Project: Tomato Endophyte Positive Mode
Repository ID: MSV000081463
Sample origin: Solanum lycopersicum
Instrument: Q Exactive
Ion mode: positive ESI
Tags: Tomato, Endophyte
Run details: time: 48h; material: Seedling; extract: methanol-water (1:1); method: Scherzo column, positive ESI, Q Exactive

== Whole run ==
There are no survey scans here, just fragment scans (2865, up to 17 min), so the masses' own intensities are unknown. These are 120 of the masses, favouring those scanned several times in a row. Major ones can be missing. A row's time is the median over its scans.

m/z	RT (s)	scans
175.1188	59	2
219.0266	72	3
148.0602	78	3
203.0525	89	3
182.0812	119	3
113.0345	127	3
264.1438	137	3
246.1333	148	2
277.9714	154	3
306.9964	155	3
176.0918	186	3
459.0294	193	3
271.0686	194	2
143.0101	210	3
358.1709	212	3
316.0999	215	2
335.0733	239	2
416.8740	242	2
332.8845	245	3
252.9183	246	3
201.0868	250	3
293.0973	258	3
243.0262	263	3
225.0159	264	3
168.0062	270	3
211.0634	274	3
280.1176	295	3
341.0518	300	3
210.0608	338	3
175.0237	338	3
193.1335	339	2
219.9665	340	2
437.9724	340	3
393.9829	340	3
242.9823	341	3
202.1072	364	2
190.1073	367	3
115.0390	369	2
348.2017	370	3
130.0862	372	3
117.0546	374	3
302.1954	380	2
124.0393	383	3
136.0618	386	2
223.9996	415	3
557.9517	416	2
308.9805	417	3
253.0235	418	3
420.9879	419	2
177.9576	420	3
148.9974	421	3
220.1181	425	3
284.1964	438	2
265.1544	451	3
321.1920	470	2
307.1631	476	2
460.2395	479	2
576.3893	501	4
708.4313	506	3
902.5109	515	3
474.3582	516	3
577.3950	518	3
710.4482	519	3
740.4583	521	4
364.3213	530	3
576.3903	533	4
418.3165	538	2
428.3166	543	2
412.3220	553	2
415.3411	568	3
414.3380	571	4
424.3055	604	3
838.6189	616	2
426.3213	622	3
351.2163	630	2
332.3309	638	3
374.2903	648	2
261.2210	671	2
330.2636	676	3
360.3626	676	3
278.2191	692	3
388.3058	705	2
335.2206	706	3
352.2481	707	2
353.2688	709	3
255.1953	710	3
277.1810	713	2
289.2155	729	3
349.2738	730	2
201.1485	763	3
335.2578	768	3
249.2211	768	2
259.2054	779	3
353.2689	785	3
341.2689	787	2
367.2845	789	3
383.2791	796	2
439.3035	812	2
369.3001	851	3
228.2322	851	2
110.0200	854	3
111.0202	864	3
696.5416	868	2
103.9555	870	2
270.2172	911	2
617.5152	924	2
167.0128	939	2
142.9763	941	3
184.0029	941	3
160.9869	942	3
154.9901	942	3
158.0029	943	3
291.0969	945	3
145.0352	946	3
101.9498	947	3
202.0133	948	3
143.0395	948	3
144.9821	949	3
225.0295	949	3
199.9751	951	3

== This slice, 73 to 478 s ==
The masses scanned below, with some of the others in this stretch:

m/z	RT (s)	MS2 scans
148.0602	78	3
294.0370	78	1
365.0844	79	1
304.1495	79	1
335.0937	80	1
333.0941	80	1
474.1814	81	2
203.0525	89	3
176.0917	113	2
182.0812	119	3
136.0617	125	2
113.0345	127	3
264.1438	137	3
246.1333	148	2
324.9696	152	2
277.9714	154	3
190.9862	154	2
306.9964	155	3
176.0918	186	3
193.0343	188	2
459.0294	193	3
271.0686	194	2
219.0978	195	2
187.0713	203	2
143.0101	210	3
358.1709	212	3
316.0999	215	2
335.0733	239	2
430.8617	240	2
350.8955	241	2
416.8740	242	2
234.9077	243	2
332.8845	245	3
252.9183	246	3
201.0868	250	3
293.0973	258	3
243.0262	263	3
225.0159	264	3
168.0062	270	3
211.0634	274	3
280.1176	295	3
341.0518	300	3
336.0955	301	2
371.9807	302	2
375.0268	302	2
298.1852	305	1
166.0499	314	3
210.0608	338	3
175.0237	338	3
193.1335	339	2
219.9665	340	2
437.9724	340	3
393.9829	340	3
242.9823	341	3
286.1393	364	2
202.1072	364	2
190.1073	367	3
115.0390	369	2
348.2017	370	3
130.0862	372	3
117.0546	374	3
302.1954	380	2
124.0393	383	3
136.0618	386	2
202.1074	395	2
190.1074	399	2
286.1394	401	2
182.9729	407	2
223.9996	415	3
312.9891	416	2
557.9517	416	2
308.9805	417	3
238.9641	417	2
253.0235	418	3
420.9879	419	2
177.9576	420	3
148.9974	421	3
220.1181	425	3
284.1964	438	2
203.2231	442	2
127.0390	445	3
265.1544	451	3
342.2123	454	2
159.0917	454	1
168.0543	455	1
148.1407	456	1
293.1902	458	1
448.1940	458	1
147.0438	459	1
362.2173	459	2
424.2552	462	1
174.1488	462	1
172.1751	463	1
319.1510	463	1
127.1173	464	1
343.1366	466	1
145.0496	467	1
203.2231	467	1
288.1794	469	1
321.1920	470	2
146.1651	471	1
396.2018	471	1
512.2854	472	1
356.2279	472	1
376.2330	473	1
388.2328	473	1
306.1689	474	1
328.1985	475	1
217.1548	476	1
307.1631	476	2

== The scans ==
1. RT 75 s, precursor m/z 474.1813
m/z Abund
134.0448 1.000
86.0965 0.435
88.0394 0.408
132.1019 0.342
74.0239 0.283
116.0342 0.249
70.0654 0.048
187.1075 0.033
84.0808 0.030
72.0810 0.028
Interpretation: By mass alone: 132.1019 C6H14NO2+, 116.0342 C4H6NO3+, 88.0394 C3H6NO2+, 86.0965 C5H12N+, 74.0239 C2H4NO2+. Often a marker: 86.0965 (leucine or isoleucine immonium); isomers are possible. No formula scored well. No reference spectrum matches.

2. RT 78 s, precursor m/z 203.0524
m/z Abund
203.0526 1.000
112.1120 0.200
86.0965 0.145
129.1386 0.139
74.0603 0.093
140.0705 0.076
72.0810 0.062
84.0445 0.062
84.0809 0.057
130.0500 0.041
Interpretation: By mass alone: 130.0500 C5H8NO3+, 84.0445 C4H6NO+. Often a marker: 84.0445 (glutamate or glutamine fragment); isomers are possible. No formula scored well. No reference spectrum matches.

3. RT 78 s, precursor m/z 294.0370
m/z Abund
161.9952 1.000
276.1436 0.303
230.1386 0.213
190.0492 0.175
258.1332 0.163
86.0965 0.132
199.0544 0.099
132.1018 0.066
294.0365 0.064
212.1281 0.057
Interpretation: Neutral losses: C5H8O4 to 161.9952. By mass alone: 86.0965 C5H12N+. No formula scored well. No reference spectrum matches.

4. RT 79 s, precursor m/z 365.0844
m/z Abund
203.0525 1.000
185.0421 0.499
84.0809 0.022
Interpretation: Tentatively Caffeic acid hexoside, O=C(C=Cc1ccc(O)c(O)c1)OC1OC(CO)C(O)C(O)C1O or a related isomer (C15H18O9, [M+Na]+).
Chance of each structure for C15H18O9 [M+Na]+:
- Caffeic acid hexoside, O=C(C=Cc1ccc(O)c(O)c1)OC1OC(CO)C(O)C(O)C1O, p=0.07
- O=CC(OC(=O)C=Cc1ccc(O)c(O)c1)C(O)C(O)C(O)CO, p=0.04
- not listed, p=0.89
Peaks:
- 203.0525 C6H12NaO6+
- 185.0421 C6H10NaO5+

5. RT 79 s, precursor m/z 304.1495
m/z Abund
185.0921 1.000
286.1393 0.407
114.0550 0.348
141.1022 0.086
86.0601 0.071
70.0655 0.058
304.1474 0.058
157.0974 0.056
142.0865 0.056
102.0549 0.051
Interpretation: Likely Nicotianamine, NC(CCNC(CCN1CCC1C(=O)O)C(=O)O)C(=O)O (C12H21N3O6, [M+H]+). Class: Carboxylic acids and derivatives.
Chance of each structure for C12H21N3O6 [M+H]+:
- Nicotianamine, NC(CCNC(CCN1CCC1C(=O)O)C(=O)O)C(=O)O, p=0.75
- not listed, p=0.25
Peaks:
- 304.1474 C12H22N3O6+ (precursor)
- 286.1393 C12H20N3O5+
- 185.0921 C8H13N2O3+
- 157.0974 C7H13N2O2+
- 142.0865 C7H12NO2+
- 141.1022 C7H13N2O+
- 114.0550 C5H8NO2+ from *CN1CCC1C(=O)O
- 102.0549 C4H8NO2+
- 86.0601 C4H8NO+
- 70.0655 C4H8N+

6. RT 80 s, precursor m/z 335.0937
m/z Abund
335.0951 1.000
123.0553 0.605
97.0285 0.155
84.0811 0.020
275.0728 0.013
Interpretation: Best ion formula, uncertain: C11H20NaO10+. Another ion of the same compound would help confirm this.

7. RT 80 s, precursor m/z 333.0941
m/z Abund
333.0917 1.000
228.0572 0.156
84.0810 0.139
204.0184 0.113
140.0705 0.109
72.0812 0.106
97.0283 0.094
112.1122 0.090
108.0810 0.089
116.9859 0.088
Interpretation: By mass alone: 140.0705 C7H10NO2+, 112.1122 C7H14N+, 108.0810 C7H10N+, 97.0283 C5H5O2+, 84.0810 C5H10N+, 72.0812 C4H10N+. Often a marker: 84.0810 (lysine or pipecolate immonium); isomers are possible. No formula scored well. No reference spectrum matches.

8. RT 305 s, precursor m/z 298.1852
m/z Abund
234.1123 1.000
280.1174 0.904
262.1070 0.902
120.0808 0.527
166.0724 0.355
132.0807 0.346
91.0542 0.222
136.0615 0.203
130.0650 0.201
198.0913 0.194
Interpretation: Best ion formula, uncertain: C12H28NO7+. This spectrum alone may not be enough to confirm it. Much of the strong signal is not assigned to this ion.

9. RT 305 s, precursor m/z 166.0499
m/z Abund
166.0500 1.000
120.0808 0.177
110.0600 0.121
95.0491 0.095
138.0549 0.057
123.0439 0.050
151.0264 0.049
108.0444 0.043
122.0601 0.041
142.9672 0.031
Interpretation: Likely formula C8H7NO3 ([M+H]+, ion C8H8NO3+).
Chance of each structure for C8H7NO3 [M+H]+:
- Coixol, COc1ccc2nc(O)oc2c1, p=0.46
- 5-methoxy-3H-1,3-benzoxazol-2-one, COc1ccc2oc(=O)[nH]c2c1, p=0.11
- not listed, p=0.43
Peaks:
- 166.0500 C8H8NO3+ (precursor)
- 151.0264 C7H5NO3+•
- 138.0549 C7H8NO2+
- 123.0439 C7H7O2+
- 122.0601 C7H8NO+
- 110.0600 C6H8NO+
- 108.0444 C6H6NO+
- 95.0491 C6H7O+

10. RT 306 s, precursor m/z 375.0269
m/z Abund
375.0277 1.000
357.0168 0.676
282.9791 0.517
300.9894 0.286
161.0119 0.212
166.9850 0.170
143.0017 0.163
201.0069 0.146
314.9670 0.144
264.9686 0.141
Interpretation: Reads as metal adduct ion.

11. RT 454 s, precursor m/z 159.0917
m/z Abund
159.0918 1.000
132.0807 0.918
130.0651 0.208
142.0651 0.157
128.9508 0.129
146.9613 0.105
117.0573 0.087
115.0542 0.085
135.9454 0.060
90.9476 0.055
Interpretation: Likely formula C10H10N2 ([M+H]+, ion C10H11N2+). This scan alone may not settle the call.
Chance of each structure for C10H10N2 [M+H]+:
- 1,5-Naphthalenediamine, Nc1cccc2c(N)cccc12, p=0.24
- not listed, p=0.76
Peaks:
- 159.0918 C10H11N2+ (precursor)
- 142.0651 C10H8N+
- 132.0807 C9H10N+
- 130.0651 C9H8N+
- 115.0542 C9H7+

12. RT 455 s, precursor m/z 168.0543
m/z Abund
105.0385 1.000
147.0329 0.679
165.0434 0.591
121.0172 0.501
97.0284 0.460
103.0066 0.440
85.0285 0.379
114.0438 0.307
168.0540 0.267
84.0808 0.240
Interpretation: By mass alone: 97.0284 C5H5O2+. No formula scored well. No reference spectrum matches.

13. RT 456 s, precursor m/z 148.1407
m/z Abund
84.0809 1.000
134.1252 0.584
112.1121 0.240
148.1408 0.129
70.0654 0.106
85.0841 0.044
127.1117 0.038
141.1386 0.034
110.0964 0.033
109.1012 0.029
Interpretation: No formula scored well. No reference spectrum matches.

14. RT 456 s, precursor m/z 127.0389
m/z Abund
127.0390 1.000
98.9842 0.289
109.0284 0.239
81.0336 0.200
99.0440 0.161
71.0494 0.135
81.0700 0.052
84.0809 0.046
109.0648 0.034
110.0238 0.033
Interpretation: Neutral losses: H2O to 109.0284, CO to 99.0440, CH2O2 to 81.0336. By mass alone: 109.0284 C6H5O2+, 99.0440 C5H7O2+, 81.0336 C5H5O+, 71.0494 C4H7O+. No formula scored well. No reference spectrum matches.

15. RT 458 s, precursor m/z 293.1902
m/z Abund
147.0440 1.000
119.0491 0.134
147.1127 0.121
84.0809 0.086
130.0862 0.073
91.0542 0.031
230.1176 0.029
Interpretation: By mass alone: 147.1127 C6H15N2O2+, 130.0862 C6H12NO2+, 84.0809 C5H10N+. No formula scored well. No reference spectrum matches.

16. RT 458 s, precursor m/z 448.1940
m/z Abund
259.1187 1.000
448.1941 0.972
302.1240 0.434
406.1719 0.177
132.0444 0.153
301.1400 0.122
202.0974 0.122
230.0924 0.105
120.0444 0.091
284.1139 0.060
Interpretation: Tentatively NC1=NC2NCC(CNc3ccc(C(=O)NC(CCC(=O)O)C(=O)O)cc3)NC2C(=O)N1 (C19H25N7O6, [M+H]+). Class: Carboxylic acids and derivatives.
Chance of each structure for C19H25N7O6 [M+H]+:
- NC1=NC2NCC(CNc3ccc(C(=O)NC(CCC(=O)O)C(=O)O)cc3)NC2C(=O)N1, p=0.59
- not listed, p=0.41
Peaks:
- 448.1941 C19H26N7O6+ (precursor)
- 406.1719 C18H24N5O6+
- 302.1240 C14H16N5O3+
- 230.0924 C12H12N3O2+
- 202.0974 C11H12N3O+
- 132.0444 C8H6NO+
- 120.0444 C7H6NO+

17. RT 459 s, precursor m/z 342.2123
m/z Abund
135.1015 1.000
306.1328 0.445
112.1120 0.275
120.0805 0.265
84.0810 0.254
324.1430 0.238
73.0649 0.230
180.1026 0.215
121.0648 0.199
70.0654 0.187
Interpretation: Best ion formula, uncertain: C14H32NO8+. This spectrum alone may not be enough to confirm it.
Peaks:
- 180.1026 C10H14NO2+
- 135.1015 C6H15O3+
- 121.0648 C8H9O+
- 73.0649 C4H9O+

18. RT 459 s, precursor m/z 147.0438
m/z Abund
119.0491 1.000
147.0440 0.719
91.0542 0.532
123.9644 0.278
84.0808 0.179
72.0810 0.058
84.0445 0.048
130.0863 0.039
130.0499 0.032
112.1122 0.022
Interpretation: Neutral losses: CO to 119.0491. By mass alone: 91.0542 C7H7+, 84.0808 C5H10N+, 72.0810 C4H10N+. Often a marker: 91.0542 (benzyl or tropylium), 84.0808 (lysine or pipecolate immonium); isomers are possible. No formula scored well. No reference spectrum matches.

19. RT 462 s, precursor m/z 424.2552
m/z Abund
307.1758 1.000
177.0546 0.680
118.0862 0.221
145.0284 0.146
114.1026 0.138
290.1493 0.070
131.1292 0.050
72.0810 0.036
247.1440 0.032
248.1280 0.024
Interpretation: Best ion formula, uncertain: C20H34N5O5+. Another ion of the same compound would help confirm this.
Peaks:
- 307.1758 C15H23N4O3+
- 290.1493 C15H20N3O3+
- 177.0546 C10H9O3+
- 145.0284 C9H5O2+
- 131.1292 C5H15N4+
- 118.0862 C5H12NO2+
- 114.1026 C5H12N3+

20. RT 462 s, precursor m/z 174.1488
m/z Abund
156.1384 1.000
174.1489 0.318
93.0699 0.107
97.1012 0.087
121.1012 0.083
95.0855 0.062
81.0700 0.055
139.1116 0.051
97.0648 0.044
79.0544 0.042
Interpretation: Tentatively 9-aminononanoic acid, NCCCCCCCCC(=O)O (C9H19NO2, [M+H]+).
Chance of each structure for C9H19NO2 [M+H]+:
- 9-aminononanoic acid, NCCCCCCCCC(=O)O, p=0.65
- not listed, p=0.35
Peaks:
- 174.1489 C9H20NO2+ (precursor)
- 156.1384 C9H18NO+
- 139.1116 C9H15O+
- 121.1012 C9H13+
- 97.1012 C7H13+
- 97.0648 C6H9O+
- 95.0855 C7H11+
- 93.0699 C7H9+
- 81.0700 C6H9+
- 79.0544 C6H7+

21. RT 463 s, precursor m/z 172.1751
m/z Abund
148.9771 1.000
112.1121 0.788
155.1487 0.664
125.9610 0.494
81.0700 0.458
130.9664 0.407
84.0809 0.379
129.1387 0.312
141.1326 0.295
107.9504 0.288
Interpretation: Neutral losses: NH3 to 155.1487, CH5N to 141.1326. No formula scored well. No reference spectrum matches.

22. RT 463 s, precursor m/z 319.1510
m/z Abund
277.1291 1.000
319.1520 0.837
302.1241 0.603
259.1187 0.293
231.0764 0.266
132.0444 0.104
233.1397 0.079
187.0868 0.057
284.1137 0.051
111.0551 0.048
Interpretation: Neutral losses: NH3 to 302.1241. Ranked ion formulas (unconfirmed): C13H23N2O7+, score 0.30. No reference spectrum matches.

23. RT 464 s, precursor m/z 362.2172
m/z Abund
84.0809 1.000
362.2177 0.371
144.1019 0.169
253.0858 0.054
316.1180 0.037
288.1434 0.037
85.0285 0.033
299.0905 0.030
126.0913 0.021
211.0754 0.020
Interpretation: Best ion formula, uncertain: C17H32NO7+. Another ion of the same compound would help confirm this.
Peaks:
- 362.2177 C17H32NO7+ (precursor)
- 144.1019 C7H14NO2+
- 84.0809 C5H10N+

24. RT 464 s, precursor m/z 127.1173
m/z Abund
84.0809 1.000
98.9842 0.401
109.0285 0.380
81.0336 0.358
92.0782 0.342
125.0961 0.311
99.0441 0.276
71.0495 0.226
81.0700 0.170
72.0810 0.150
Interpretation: No formula scored well. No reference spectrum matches.

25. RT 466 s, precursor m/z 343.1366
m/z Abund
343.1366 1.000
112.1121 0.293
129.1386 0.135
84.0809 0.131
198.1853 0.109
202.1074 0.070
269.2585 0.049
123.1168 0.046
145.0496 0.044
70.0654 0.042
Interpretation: By mass alone: 129.1386 C7H17N2+, 123.1168 C9H15+, 112.1121 C7H14N+, 84.0809 C5H10N+, 70.0654 C4H8N+. Often a marker: 84.0809 (lysine or pipecolate immonium); isomers are possible. No formula scored well. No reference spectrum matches.

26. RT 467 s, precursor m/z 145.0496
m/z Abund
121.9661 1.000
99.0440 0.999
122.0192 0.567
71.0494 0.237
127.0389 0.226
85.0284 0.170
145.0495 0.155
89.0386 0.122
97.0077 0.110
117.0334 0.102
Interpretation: Ion formula C6H9O4+; adduct and structure open. Much of the strong signal is not assigned to this ion.

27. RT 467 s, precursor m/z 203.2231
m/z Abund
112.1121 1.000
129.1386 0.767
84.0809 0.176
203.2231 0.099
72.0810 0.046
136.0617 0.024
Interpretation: C10H26N4, seen as [M+H]+; assigned to Spermine, NCCCNCCCCNCCCN. Much of the strong signal is not assigned to this ion.

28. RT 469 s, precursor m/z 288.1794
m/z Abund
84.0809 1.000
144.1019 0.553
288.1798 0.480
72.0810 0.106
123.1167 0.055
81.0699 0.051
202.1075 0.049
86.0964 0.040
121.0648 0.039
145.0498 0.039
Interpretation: Best ion formula, uncertain: C14H26NO5+. This scan alone may not settle the call.
Peaks:
- 288.1798 C14H26NO5+ (precursor)
- 202.1075 C9H16NO4+
- 144.1019 C7H14NO2+
- 123.1167 C9H15+
- 84.0809 C5H10N+
- 81.0699 C6H9+
- 72.0810 C4H10N+

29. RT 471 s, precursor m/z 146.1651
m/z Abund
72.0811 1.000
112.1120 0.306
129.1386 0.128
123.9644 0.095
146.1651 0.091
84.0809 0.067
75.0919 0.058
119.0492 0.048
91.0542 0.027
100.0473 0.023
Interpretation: spermidine, C7H19N3, [M+H]+, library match (level 2). SMILES NCCCCNCCCN. Compound class: Organic nitrogen compounds > Organonitrogen compounds.
Peaks:
- 146.1651 C7H20N3+ (precursor)
- 129.1386 C7H17N2+
- 75.0919 C3H11N2+
- 72.0811 C4H10N+ from *CCCCN

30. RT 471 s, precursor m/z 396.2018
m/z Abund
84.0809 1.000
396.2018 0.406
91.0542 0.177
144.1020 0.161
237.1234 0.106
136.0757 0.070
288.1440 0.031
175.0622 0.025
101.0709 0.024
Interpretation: Best ion formula, uncertain: C20H30NO7+.
Peaks:
- 396.2018 C20H30NO7+ (precursor)
- 144.1020 C7H14NO2+
- 136.0757 C8H10NO+
- 91.0542 C7H7+
- 84.0809 C5H10N+

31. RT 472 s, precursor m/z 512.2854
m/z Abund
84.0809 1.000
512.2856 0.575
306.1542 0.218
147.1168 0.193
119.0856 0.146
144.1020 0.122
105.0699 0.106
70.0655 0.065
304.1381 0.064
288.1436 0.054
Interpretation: Best ion formula, uncertain: C26H42NO9+.
Peaks:
- 512.2856 C26H42NO9+ (precursor)
- 306.1542 C13H24NO7+
- 304.1381 C13H22NO7+
- 288.1436 C13H22NO6+
- 147.1168 C11H15+
- 144.1020 C7H14NO2+
- 119.0856 C9H11+
- 105.0699 C8H9+
- 84.0809 C5H10N+
- 70.0655 C4H8N+

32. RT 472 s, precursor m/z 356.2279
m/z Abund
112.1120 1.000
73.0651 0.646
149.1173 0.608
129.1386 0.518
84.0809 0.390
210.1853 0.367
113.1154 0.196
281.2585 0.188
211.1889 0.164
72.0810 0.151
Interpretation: Best ion formula, uncertain: C15H34NO8+. This spectrum alone may not be enough to confirm it.
Peaks:
- 210.1853 C13H24NO+
- 149.1173 C7H17O3+
- 73.0651 C4H9O+

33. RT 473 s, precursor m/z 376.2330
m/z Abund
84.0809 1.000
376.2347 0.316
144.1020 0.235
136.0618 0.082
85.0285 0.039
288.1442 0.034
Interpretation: Best ion formula, uncertain: C18H34NO7+.
Peaks:
- 376.2347 C18H34NO7+ (precursor)
- 144.1020 C7H14NO2+
- 84.0809 C5H10N+

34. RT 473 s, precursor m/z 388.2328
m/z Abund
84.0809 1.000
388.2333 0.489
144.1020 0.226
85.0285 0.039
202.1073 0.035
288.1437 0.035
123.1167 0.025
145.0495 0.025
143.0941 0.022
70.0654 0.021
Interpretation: The ion is best explained as C19H34NO7+.

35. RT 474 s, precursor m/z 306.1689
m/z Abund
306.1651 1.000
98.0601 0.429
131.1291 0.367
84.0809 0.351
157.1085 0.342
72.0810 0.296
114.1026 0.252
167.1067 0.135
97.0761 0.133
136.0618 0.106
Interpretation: By mass alone: 157.1085 C6H13N4O+, 136.0618 C5H6N5+, 131.1291 C5H15N4+, 114.1026 C5H12N3+, 98.0601 C5H8NO+, 97.0761 C5H9N2+, 84.0809 C5H10N+, 72.0810 C4H10N+. Often a marker: 136.0618 (protonated adenine), 84.0809 (lysine or pipecolate immonium); isomers are possible. No formula scored well. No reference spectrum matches.

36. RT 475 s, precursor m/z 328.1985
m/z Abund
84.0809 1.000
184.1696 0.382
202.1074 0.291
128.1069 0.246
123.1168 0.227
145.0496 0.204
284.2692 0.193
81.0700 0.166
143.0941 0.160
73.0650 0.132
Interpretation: By mass alone: 128.1069 C7H14NO+, 123.1168 C9H15+, 84.0809 C5H10N+, 81.0700 C6H9+, 73.0650 C4H9O+. Often a marker: 84.0809 (lysine or pipecolate immonium); isomers are possible. No formula scored well. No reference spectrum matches.

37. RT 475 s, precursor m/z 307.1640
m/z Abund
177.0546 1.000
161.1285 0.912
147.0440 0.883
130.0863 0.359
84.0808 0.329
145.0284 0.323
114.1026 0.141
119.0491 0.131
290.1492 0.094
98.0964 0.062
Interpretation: Best ion formula, uncertain: C16H23N2O4+. This scan alone may not settle the call.
Peaks:
- 177.0546 C10H9O3+
- 161.1285 C7H17N2O2+
- 147.0440 C9H7O2+
- 145.0284 C9H5O2+
- 130.0863 C6H12NO2+
- 119.0491 C8H7O+
- 98.0964 C6H12N+
- 84.0808 C5H10N+

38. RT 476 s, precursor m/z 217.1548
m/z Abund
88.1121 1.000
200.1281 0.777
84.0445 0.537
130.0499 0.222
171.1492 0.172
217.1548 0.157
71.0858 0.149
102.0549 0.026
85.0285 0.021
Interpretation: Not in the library, but it fragments like Theanine (CCNC(=O)CCC(N)C(=O)O) offset by +42.0470 = +C3H6. So [M+H]+ of C10H20N2O3. The formula is firmer than the structure.
Peaks:
- 217.1548 C10H21N2O3+ (precursor)
- 200.1281 C10H18NO3+
- 171.1492 C9H19N2O+
- 130.0499 C5H8NO3+
- 88.1121 C5H14N+
- 85.0285 C4H5O2+
- 84.0445 C4H6NO+

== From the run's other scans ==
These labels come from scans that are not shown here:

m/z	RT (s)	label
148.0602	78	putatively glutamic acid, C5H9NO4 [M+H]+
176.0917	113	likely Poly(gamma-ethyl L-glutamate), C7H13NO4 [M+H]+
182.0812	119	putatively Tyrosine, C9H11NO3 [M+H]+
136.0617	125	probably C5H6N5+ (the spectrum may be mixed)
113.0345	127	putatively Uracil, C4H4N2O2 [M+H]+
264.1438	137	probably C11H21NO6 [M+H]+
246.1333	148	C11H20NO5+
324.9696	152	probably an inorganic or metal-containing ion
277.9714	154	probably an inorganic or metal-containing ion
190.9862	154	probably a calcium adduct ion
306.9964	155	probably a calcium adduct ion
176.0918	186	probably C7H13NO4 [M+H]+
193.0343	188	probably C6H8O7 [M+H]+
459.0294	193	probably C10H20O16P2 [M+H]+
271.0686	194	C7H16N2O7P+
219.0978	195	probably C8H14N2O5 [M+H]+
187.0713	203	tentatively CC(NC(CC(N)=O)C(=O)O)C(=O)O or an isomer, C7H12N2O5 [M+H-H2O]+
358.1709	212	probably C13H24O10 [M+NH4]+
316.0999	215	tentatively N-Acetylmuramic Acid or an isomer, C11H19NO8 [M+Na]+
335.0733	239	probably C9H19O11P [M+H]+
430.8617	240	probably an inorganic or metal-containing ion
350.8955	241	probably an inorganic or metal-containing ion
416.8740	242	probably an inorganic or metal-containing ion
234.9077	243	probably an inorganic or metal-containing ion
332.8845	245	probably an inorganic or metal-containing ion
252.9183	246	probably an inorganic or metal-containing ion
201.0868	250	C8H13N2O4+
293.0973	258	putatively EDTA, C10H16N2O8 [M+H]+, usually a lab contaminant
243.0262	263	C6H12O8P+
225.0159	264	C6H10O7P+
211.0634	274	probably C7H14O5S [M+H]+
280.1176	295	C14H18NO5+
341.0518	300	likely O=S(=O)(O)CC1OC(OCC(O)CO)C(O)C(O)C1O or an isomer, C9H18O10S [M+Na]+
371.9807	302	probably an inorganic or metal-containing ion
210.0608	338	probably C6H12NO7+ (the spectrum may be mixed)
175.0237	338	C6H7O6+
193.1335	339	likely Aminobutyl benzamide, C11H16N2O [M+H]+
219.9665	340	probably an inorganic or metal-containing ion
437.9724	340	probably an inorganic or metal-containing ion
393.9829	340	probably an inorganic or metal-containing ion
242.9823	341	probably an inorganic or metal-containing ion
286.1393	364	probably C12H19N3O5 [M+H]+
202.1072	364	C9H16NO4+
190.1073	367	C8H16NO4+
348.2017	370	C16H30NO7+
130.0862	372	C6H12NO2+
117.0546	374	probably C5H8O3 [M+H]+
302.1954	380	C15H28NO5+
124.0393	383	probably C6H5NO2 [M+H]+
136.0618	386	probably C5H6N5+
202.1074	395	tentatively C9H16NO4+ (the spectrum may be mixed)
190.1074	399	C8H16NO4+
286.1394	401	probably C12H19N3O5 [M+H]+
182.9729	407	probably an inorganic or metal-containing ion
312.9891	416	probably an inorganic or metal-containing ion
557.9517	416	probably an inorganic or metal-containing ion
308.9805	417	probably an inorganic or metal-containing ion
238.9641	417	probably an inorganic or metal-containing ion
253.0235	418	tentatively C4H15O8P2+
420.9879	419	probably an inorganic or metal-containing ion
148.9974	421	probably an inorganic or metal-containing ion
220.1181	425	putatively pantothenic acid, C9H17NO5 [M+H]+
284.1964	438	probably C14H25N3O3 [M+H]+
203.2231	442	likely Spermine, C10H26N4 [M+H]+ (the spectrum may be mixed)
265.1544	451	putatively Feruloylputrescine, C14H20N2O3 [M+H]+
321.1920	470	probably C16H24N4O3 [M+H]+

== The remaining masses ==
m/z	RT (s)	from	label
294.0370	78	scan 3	unknown
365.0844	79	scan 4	tentatively Caffeic acid hexoside or an isomer, C15H18O9 [M+Na]+
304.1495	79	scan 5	likely Nicotianamine, C12H21N3O6 [M+H]+
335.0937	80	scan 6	tentatively C11H20NaO10+
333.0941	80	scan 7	unknown
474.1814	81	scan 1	unknown
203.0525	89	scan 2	unknown
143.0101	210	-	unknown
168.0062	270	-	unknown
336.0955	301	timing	probably [M+NH4]+ of the molecule that gives 341.0518 (likely O=S(=O)(O)CC1OC(OCC(O)CO)C(O)C(O)C1O or an isomer)
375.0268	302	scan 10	probably a metal adduct ion
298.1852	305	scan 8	tentatively C12H28NO7+ (the spectrum may be mixed)
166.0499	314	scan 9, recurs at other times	probably C8H7NO3 [M+H]+ (perhaps background, or a peak's tail)
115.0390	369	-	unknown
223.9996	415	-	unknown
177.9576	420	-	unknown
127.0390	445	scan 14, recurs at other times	unknown (perhaps background, or a peak's tail)
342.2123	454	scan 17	tentatively C14H32NO8+
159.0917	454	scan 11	probably C10H10N2 [M+H]+
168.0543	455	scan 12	unknown
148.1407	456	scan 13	unknown
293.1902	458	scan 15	unknown
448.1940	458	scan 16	tentatively NC1=NC2NCC(CNc3ccc(C(=O)NC(CCC(=O)O)C(=O)O)cc3)NC2C(=O)N1, C19H25N7O6 [M+H]+
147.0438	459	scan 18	unknown
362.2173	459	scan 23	tentatively C17H32NO7+
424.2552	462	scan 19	tentatively C20H34N5O5+
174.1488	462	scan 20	tentatively 9-aminononanoic acid, C9H19NO2 [M+H]+
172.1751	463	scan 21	unknown
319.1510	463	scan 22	unknown
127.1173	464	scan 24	unknown
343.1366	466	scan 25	unknown
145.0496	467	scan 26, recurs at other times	probably C6H9O4+ (the spectrum may be mixed) (perhaps background, or a peak's tail)
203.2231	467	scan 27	likely Spermine, C10H26N4 [M+H]+ (the spectrum may be mixed)
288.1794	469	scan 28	tentatively C14H26NO5+
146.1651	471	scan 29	putatively spermidine, C7H19N3 [M+H]+
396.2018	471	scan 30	tentatively C20H30NO7+
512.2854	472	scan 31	tentatively C26H42NO9+
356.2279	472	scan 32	tentatively C15H34NO8+
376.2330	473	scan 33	tentatively C18H34NO7+
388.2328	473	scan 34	C19H34NO7+
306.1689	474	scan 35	unknown
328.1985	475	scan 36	unknown
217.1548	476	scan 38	probably C10H20N2O3 [M+H]+
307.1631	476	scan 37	tentatively C16H23N2O4+

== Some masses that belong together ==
- At 300 s, 2 masses probably come from one molecule, likely O=S(=O)(O)CC1OC(OCC(O)CO)C(O)C(O)C1O or an isomer (C9H18O10S): 341.0518 [M+Na]+ and 336.0955 [M+NH4]+.